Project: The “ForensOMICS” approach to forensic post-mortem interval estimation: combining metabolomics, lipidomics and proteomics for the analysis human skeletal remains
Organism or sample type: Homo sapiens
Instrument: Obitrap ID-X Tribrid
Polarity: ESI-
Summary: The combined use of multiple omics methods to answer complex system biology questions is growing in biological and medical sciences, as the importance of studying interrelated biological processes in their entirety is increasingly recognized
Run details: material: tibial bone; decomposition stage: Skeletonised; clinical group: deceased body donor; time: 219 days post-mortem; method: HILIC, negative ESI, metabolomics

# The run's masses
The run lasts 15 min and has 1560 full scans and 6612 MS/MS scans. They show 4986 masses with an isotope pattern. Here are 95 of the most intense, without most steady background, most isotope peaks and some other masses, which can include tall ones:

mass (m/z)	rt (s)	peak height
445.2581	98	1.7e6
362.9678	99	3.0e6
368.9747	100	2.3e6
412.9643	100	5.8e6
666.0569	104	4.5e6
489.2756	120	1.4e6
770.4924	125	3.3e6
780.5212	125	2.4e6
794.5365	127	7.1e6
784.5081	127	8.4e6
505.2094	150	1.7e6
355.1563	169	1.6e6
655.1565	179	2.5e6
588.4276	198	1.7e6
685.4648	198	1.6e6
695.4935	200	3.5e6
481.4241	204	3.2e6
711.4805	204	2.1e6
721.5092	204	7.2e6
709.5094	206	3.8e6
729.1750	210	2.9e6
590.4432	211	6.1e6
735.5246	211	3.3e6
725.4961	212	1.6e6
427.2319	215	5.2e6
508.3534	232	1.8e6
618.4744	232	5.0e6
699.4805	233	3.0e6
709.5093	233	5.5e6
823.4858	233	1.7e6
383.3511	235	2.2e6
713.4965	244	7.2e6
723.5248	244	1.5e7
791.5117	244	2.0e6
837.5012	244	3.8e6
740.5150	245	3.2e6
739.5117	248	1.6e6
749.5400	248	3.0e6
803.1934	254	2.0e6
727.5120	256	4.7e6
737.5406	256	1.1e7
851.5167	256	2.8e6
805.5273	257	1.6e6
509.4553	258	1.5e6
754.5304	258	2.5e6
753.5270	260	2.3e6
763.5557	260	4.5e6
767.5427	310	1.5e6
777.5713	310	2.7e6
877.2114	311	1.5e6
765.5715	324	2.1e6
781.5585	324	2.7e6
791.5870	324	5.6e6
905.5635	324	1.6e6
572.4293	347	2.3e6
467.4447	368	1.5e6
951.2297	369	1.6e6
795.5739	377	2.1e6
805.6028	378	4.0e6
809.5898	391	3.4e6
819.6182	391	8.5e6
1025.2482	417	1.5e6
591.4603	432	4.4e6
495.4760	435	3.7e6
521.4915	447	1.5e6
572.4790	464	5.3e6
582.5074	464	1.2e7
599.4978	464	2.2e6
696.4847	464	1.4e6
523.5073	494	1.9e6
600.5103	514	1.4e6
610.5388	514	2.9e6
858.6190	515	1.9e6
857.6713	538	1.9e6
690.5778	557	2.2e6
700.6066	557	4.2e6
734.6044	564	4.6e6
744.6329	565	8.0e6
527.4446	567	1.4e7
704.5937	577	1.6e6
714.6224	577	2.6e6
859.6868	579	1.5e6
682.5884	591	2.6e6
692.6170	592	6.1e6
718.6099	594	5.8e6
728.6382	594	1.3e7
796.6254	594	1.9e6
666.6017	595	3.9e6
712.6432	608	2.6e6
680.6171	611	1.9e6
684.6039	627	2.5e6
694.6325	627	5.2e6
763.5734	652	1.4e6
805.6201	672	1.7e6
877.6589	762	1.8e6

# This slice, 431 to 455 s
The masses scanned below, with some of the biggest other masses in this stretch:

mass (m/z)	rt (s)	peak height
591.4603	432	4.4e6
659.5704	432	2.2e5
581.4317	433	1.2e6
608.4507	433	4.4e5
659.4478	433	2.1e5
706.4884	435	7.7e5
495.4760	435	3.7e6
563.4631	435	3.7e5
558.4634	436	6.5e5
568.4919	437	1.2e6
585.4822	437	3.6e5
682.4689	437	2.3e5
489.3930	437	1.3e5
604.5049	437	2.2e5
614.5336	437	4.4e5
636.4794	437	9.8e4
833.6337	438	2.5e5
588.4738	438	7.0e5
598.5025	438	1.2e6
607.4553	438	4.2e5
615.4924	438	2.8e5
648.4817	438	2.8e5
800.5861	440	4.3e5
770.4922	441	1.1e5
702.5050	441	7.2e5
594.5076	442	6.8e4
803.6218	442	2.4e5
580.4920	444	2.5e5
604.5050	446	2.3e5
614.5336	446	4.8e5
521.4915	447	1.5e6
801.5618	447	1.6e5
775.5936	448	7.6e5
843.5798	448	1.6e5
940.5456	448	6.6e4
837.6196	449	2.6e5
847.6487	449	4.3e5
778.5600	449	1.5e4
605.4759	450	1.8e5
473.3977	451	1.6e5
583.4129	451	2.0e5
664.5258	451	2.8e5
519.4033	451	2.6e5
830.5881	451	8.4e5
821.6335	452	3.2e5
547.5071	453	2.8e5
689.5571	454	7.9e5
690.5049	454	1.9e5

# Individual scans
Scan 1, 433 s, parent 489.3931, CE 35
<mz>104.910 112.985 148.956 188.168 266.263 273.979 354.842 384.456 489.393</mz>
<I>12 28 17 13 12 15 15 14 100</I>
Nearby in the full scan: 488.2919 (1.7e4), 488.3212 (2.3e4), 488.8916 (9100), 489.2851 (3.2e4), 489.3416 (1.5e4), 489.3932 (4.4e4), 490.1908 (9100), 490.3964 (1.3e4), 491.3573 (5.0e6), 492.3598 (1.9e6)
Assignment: Best ion formula, uncertain: C31H53O4-. This scan alone may not settle the call. Much of the strong signal is not assigned to this ion. The spectrum may be mixed.

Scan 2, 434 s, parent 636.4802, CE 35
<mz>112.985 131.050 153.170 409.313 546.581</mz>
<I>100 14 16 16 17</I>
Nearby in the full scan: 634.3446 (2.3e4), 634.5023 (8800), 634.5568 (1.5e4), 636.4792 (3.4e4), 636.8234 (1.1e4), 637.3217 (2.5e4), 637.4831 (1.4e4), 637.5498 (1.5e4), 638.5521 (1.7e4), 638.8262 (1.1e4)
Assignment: Best ion formula, uncertain: C35H67NNaO7-. This ion alone may not settle the call.
Annotated peaks: 112.985 = C2H2NaO4-; 131.050 = C9H7O-; 409.313 = C21H45O7-

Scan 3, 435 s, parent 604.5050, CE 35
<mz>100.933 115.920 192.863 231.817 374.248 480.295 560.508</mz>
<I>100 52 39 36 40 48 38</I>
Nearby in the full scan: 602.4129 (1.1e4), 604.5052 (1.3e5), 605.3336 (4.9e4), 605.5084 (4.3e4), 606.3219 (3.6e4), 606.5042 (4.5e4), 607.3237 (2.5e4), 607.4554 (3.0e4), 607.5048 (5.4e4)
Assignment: Likely inorganic or metal-containing ion.

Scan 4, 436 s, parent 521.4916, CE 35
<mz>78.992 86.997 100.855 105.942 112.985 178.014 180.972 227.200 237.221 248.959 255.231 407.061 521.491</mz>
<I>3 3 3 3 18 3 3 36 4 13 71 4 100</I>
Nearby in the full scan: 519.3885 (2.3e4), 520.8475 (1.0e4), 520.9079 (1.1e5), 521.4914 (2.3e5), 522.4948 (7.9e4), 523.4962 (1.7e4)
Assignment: Best ion formula, uncertain: C34H65O3-.
Annotated peaks: 227.200 = C14H27O2-; 237.221 = C16H29O-; 255.231 = C16H31O2-; 521.491 = precursor
Ranked candidates for C34H66O3 [M-H]-: [(Z,12R)-12-hydroxyoctadec-9-enyl] hexadecanoate, CCCCCCCCCCCCCCCC(=O)OCCCCCCCCC=CCC(O)CCCCCC 15%; tetradecanoyl icosanoate, CCCCCCCCCCCCCCCCCCCC(=O)OC(=O)CCCCCCCCCCCCC 7%; 18-oxooctadecyl hexadecanoate, CCCCCCCCCCCCCCCC(=O)OCCCCCCCCCCCCCCCCCC=O 3%; something else 75%

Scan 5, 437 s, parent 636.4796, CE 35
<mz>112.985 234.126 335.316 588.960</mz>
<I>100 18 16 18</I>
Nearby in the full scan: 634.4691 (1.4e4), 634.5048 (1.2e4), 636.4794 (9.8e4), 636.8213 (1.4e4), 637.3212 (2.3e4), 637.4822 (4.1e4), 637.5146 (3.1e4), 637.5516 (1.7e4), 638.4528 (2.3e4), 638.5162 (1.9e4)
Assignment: Best ion formula, uncertain: C35H67NNaO7-. This ion alone may not settle the call.
Annotated peaks: 112.985 = C2H2NaO4-

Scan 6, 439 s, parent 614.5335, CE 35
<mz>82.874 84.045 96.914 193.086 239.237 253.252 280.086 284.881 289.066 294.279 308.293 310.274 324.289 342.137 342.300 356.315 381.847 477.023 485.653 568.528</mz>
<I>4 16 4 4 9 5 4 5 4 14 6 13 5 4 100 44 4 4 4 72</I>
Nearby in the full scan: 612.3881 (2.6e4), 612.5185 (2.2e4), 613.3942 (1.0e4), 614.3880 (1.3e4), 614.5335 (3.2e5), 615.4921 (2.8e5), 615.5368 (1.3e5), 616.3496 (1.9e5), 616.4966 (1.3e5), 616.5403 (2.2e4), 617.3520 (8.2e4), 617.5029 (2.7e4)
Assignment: The ion is C36H72NO6-. Likely class: Sphingolipids.
Annotated peaks: 84.045 = C4H6NO-; 193.086 = C11H13O3-; 239.237 = C16H31O-; 253.252 = C17H33O-; 294.279 = C19H36NO-; 308.293 = C20H38NO-; 310.274 = C19H36NO2-; 324.289 = C20H38NO2-; 342.300 = C20H40NO3-; 356.315 = C21H42NO3-; 568.528 = C35H70NO4- loss of CH2O2

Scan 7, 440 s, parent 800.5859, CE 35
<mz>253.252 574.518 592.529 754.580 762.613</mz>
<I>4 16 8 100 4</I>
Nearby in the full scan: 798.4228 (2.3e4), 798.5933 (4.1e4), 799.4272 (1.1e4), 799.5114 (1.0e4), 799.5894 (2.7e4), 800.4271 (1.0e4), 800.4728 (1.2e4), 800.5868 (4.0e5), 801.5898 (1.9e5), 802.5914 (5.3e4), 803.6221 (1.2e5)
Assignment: The ion is C44H82NO11-. Likely class: Sphingolipids.
Annotated peaks: 253.252 = C17H33O-; 574.518 = C37H68NO3-; 592.529 = C37H70NO4-; 754.580 = C43H80NO9- loss of CH2O2

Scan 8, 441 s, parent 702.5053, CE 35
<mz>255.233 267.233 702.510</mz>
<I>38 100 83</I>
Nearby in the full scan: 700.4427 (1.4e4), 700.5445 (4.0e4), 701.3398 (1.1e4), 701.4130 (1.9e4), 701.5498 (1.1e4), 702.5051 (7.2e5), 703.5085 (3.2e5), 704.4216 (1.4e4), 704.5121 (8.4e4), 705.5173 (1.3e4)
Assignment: Level 3: PE 16:0_17:1 | C38H74NO8P | [M-H]-. Chain lengths come from the fragments; sn-positions and double-bond positions are open.
Annotated peaks: 255.233 = C16H31O2-; 267.233 = C17H31O2-; 702.510 = precursor

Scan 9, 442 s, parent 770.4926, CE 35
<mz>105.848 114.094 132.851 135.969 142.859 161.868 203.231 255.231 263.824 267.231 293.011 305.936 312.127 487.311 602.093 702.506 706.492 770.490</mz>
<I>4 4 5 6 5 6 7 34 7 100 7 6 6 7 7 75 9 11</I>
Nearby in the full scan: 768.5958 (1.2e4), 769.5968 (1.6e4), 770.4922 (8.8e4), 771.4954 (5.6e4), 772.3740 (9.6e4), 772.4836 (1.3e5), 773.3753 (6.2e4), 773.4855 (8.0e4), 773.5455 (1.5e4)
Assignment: Appears at about the same time as scan 8, and the two masses fit one molecule, C38H74NO8P, as [M-H]- there and [M-H+HCOONa]- here. Going by this scan only: Best ion formula, uncertain: C41H73NO10P-.
Annotated peaks: 255.231 = C16H31O2-; 267.231 = C17H31O2-; 770.490 = precursor

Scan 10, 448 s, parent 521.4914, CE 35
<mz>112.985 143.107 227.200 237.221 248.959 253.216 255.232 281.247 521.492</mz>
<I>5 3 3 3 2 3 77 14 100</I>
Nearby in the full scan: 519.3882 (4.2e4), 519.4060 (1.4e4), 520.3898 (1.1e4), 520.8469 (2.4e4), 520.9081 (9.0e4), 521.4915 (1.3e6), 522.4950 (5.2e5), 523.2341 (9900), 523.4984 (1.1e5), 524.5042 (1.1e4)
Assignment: Ion C34H65O3-, likely [M-H]- of C34H66O3; structure open. Likely class: Fatty Acyls.
Annotated peaks: 143.107 = C8H15O2-; 237.221 = C16H29O-; 253.216 = C16H29O2-; 255.232 = C16H31O2-; 281.247 = C18H33O2-; 521.492 = precursor
Ranked candidates for C34H66O3 [M-H]-: [(Z,12R)-12-hydroxyoctadec-9-enyl] hexadecanoate, CCCCCCCCCCCCCCCC(=O)OCCCCCCCCC=CCC(O)CCCCCC 20%; 16-hydroxyhexadecyl (Z)-octadec-9-enoate, CCCCCCCCC=CCCCCCCCC(=O)OCCCCCCCCCCCCCCCCO 10%; 18-hydroxyoctadecyl (Z)-hexadec-9-enoate, CCCCCCC=CCCCCCCCC(=O)OCCCCCCCCCCCCCCCCCCO 8%; hexadecyl (Z,12R)-12-hydroxyoctadec-9-enoate, CCCCCCCCCCCCCCCCOC(=O)CCCCCCCC=CCC(O)CCCCCC 6%; something else 56%

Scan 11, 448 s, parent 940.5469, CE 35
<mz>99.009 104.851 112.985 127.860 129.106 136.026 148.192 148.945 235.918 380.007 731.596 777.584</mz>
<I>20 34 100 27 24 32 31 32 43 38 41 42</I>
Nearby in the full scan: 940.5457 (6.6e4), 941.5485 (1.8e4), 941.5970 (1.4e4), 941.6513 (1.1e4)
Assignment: Best ion formula, uncertain: C52H78NO14-. This scan alone may not settle the call. Much of the strong signal is not assigned to this ion.

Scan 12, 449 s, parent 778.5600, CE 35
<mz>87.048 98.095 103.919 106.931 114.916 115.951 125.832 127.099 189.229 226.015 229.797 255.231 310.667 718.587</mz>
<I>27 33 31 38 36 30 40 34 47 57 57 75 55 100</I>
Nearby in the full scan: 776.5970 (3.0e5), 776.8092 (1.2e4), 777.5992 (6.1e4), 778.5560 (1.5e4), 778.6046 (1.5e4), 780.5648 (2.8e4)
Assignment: Best ion formula, uncertain: C41H81NO10P-. Much of the strong signal is not assigned to this ion. The spectrum may be mixed.

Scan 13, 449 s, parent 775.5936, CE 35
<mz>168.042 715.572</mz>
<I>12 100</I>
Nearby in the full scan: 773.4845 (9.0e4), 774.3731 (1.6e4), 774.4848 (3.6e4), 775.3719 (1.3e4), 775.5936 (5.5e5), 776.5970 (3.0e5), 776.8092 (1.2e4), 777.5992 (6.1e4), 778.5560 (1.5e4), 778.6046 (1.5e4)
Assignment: [M+HCOO]- of SM 36:1;O2, C41H83N2O6P.
Annotated peaks: 168.042 = C4H11NO4P-; 715.572 = C40H80N2O6P- loss of C2H4O2

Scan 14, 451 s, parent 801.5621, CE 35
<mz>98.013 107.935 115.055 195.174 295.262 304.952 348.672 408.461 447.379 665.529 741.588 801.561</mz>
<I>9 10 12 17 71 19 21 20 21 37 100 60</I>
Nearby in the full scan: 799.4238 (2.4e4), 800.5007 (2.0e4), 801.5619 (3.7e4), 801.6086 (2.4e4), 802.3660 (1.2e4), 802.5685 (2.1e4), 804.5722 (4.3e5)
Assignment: Best ion formula, uncertain: C44H82O10P-. This scan alone may not settle the call.

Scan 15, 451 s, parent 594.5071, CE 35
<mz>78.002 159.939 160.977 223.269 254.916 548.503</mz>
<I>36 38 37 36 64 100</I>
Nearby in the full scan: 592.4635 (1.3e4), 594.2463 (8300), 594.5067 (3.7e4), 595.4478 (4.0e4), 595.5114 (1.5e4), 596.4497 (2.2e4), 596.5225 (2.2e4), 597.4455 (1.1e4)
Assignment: Best ion formula, uncertain: C36H68NO5-. Much of the strong signal is not assigned to this ion.

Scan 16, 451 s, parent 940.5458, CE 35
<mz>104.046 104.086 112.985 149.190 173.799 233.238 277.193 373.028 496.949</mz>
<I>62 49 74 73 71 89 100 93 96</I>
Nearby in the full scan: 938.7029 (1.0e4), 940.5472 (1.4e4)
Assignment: Best ion formula, uncertain: C52H78NO14-. This scan alone may not settle the call. Much of the strong signal is not assigned to this ion.

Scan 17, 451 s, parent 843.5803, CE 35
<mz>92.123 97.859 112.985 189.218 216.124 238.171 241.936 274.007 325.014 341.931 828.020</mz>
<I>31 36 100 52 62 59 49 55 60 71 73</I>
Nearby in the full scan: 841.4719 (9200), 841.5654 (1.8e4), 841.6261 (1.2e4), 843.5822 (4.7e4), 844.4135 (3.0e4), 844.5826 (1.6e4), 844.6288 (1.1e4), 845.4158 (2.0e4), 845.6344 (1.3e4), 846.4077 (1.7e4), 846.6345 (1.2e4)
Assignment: Elutes with scan 13, and together they fit one molecule, C41H83N2O6P, as [M+HCOO]- there and [M+HCOO+HCOONa]- here. The ion is then C43H85N2NaO10P-.

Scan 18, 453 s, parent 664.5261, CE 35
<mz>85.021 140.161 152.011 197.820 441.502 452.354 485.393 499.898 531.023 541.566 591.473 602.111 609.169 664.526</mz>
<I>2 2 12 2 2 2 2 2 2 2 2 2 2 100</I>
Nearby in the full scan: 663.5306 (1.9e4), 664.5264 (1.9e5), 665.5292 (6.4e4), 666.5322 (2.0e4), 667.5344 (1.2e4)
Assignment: Best ion formula, uncertain: C37H75ClNO6-. This ion alone may not settle the call.

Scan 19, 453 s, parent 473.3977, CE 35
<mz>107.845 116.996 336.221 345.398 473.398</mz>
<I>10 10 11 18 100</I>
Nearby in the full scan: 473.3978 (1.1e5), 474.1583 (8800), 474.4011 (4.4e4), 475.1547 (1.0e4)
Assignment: Best ion formula, uncertain: C31H53O3-. This ion alone may not settle the call.

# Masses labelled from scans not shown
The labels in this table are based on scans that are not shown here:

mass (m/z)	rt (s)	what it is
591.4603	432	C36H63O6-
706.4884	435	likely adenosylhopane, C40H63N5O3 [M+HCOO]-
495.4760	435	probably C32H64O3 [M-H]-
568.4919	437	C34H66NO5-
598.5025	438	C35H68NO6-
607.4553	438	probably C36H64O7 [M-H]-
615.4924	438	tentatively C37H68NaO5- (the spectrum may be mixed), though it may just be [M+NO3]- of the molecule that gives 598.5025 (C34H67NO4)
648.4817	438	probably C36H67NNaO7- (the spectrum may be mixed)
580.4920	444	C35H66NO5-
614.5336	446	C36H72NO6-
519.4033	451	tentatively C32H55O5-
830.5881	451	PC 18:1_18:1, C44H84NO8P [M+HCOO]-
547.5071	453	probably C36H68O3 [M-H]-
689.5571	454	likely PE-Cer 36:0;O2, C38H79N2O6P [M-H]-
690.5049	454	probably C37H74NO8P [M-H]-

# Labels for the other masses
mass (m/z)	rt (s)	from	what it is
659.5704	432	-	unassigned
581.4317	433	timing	probably [M+Cl]- of the molecule that gives 591.4603 (C35H62O4)
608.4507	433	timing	probably [M+NO3]- of the molecule that gives 591.4603 (C35H62O4)
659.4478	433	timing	probably [M+HCOO+HCOONa]- of the molecule that gives 591.4603 (C35H62O4)
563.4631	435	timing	probably [M-H+HCOONa]- of the molecule that gives 495.4760 (C32H64O3)
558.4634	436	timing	probably [M+Cl]- of the molecule that gives 568.4919 (C33H65NO3)
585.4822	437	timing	probably [M+NO3]- of the molecule that gives 568.4919 (C33H65NO3)
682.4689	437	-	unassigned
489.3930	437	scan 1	tentatively C31H53O4- (the spectrum may be mixed)
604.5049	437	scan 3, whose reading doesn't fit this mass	unassigned
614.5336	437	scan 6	C36H72NO6-
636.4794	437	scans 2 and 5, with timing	probably [M+HCOO+HCOONa]- of the molecule that gives 568.4919 (C33H65NO3)
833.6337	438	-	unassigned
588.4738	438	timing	probably [M+Cl]- of the molecule that gives 598.5025 (C34H67NO4)
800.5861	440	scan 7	C44H82NO11-
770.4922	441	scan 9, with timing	tentatively C41H73NO10P-, though it may just be [M-H+HCOONa]- of the molecule that gives 702.5050 (PE 16:0_17:1)
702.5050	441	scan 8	PE 16:0_17:1, C38H74NO8P [M-H]-
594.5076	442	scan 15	tentatively C36H68NO5- (the spectrum may be mixed)
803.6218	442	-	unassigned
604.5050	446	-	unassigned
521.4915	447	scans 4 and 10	probably C34H66O3 [M-H]-
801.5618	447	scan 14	tentatively C44H82O10P-
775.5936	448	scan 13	SM 36:1;O2, C41H83N2O6P [M+HCOO]-
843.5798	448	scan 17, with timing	probably [M+HCOO+HCOONa]- of the molecule that gives 775.5936 (SM 36:1;O2)
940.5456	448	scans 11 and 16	tentatively C52H78NO14- (the spectrum may be mixed)
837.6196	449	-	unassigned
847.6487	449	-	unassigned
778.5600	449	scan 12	tentatively C41H81NO10P- (the spectrum may be mixed)
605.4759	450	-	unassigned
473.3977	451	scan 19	tentatively C31H53O3-
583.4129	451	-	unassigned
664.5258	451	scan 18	tentatively C37H75ClNO6-
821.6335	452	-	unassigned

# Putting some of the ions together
- At 432 s, 4 masses probably come from one molecule, C35H62O4: 591.4603 [M+HCOO]-, 581.4317 [M+Cl]-, 608.4507 [M+NO3]- and 659.4478 [M+HCOO+HCOONa]-.
- At 435 s, 2 masses probably come from one molecule, C32H64O3: 495.4760 [M-H]- and 563.4631 [M-H+HCOONa]-.
- At 437 s, 4 masses probably come from one molecule, C33H65NO3: 568.4919 [M+HCOO]-, 558.4634 [M+Cl]-, 585.4822 [M+NO3]- and 636.4794 [M+HCOO+HCOONa]-.
- At 438 s, 2 masses probably come from one molecule, C34H67NO4: 598.5025 [M+HCOO]- and 588.4738 [M+Cl]-.
- At 448 s, 2 masses probably come from one molecule, SM 36:1;O2 (C41H83N2O6P): 775.5936 [M+HCOO]- and 843.5798 [M+HCOO+HCOONa]-.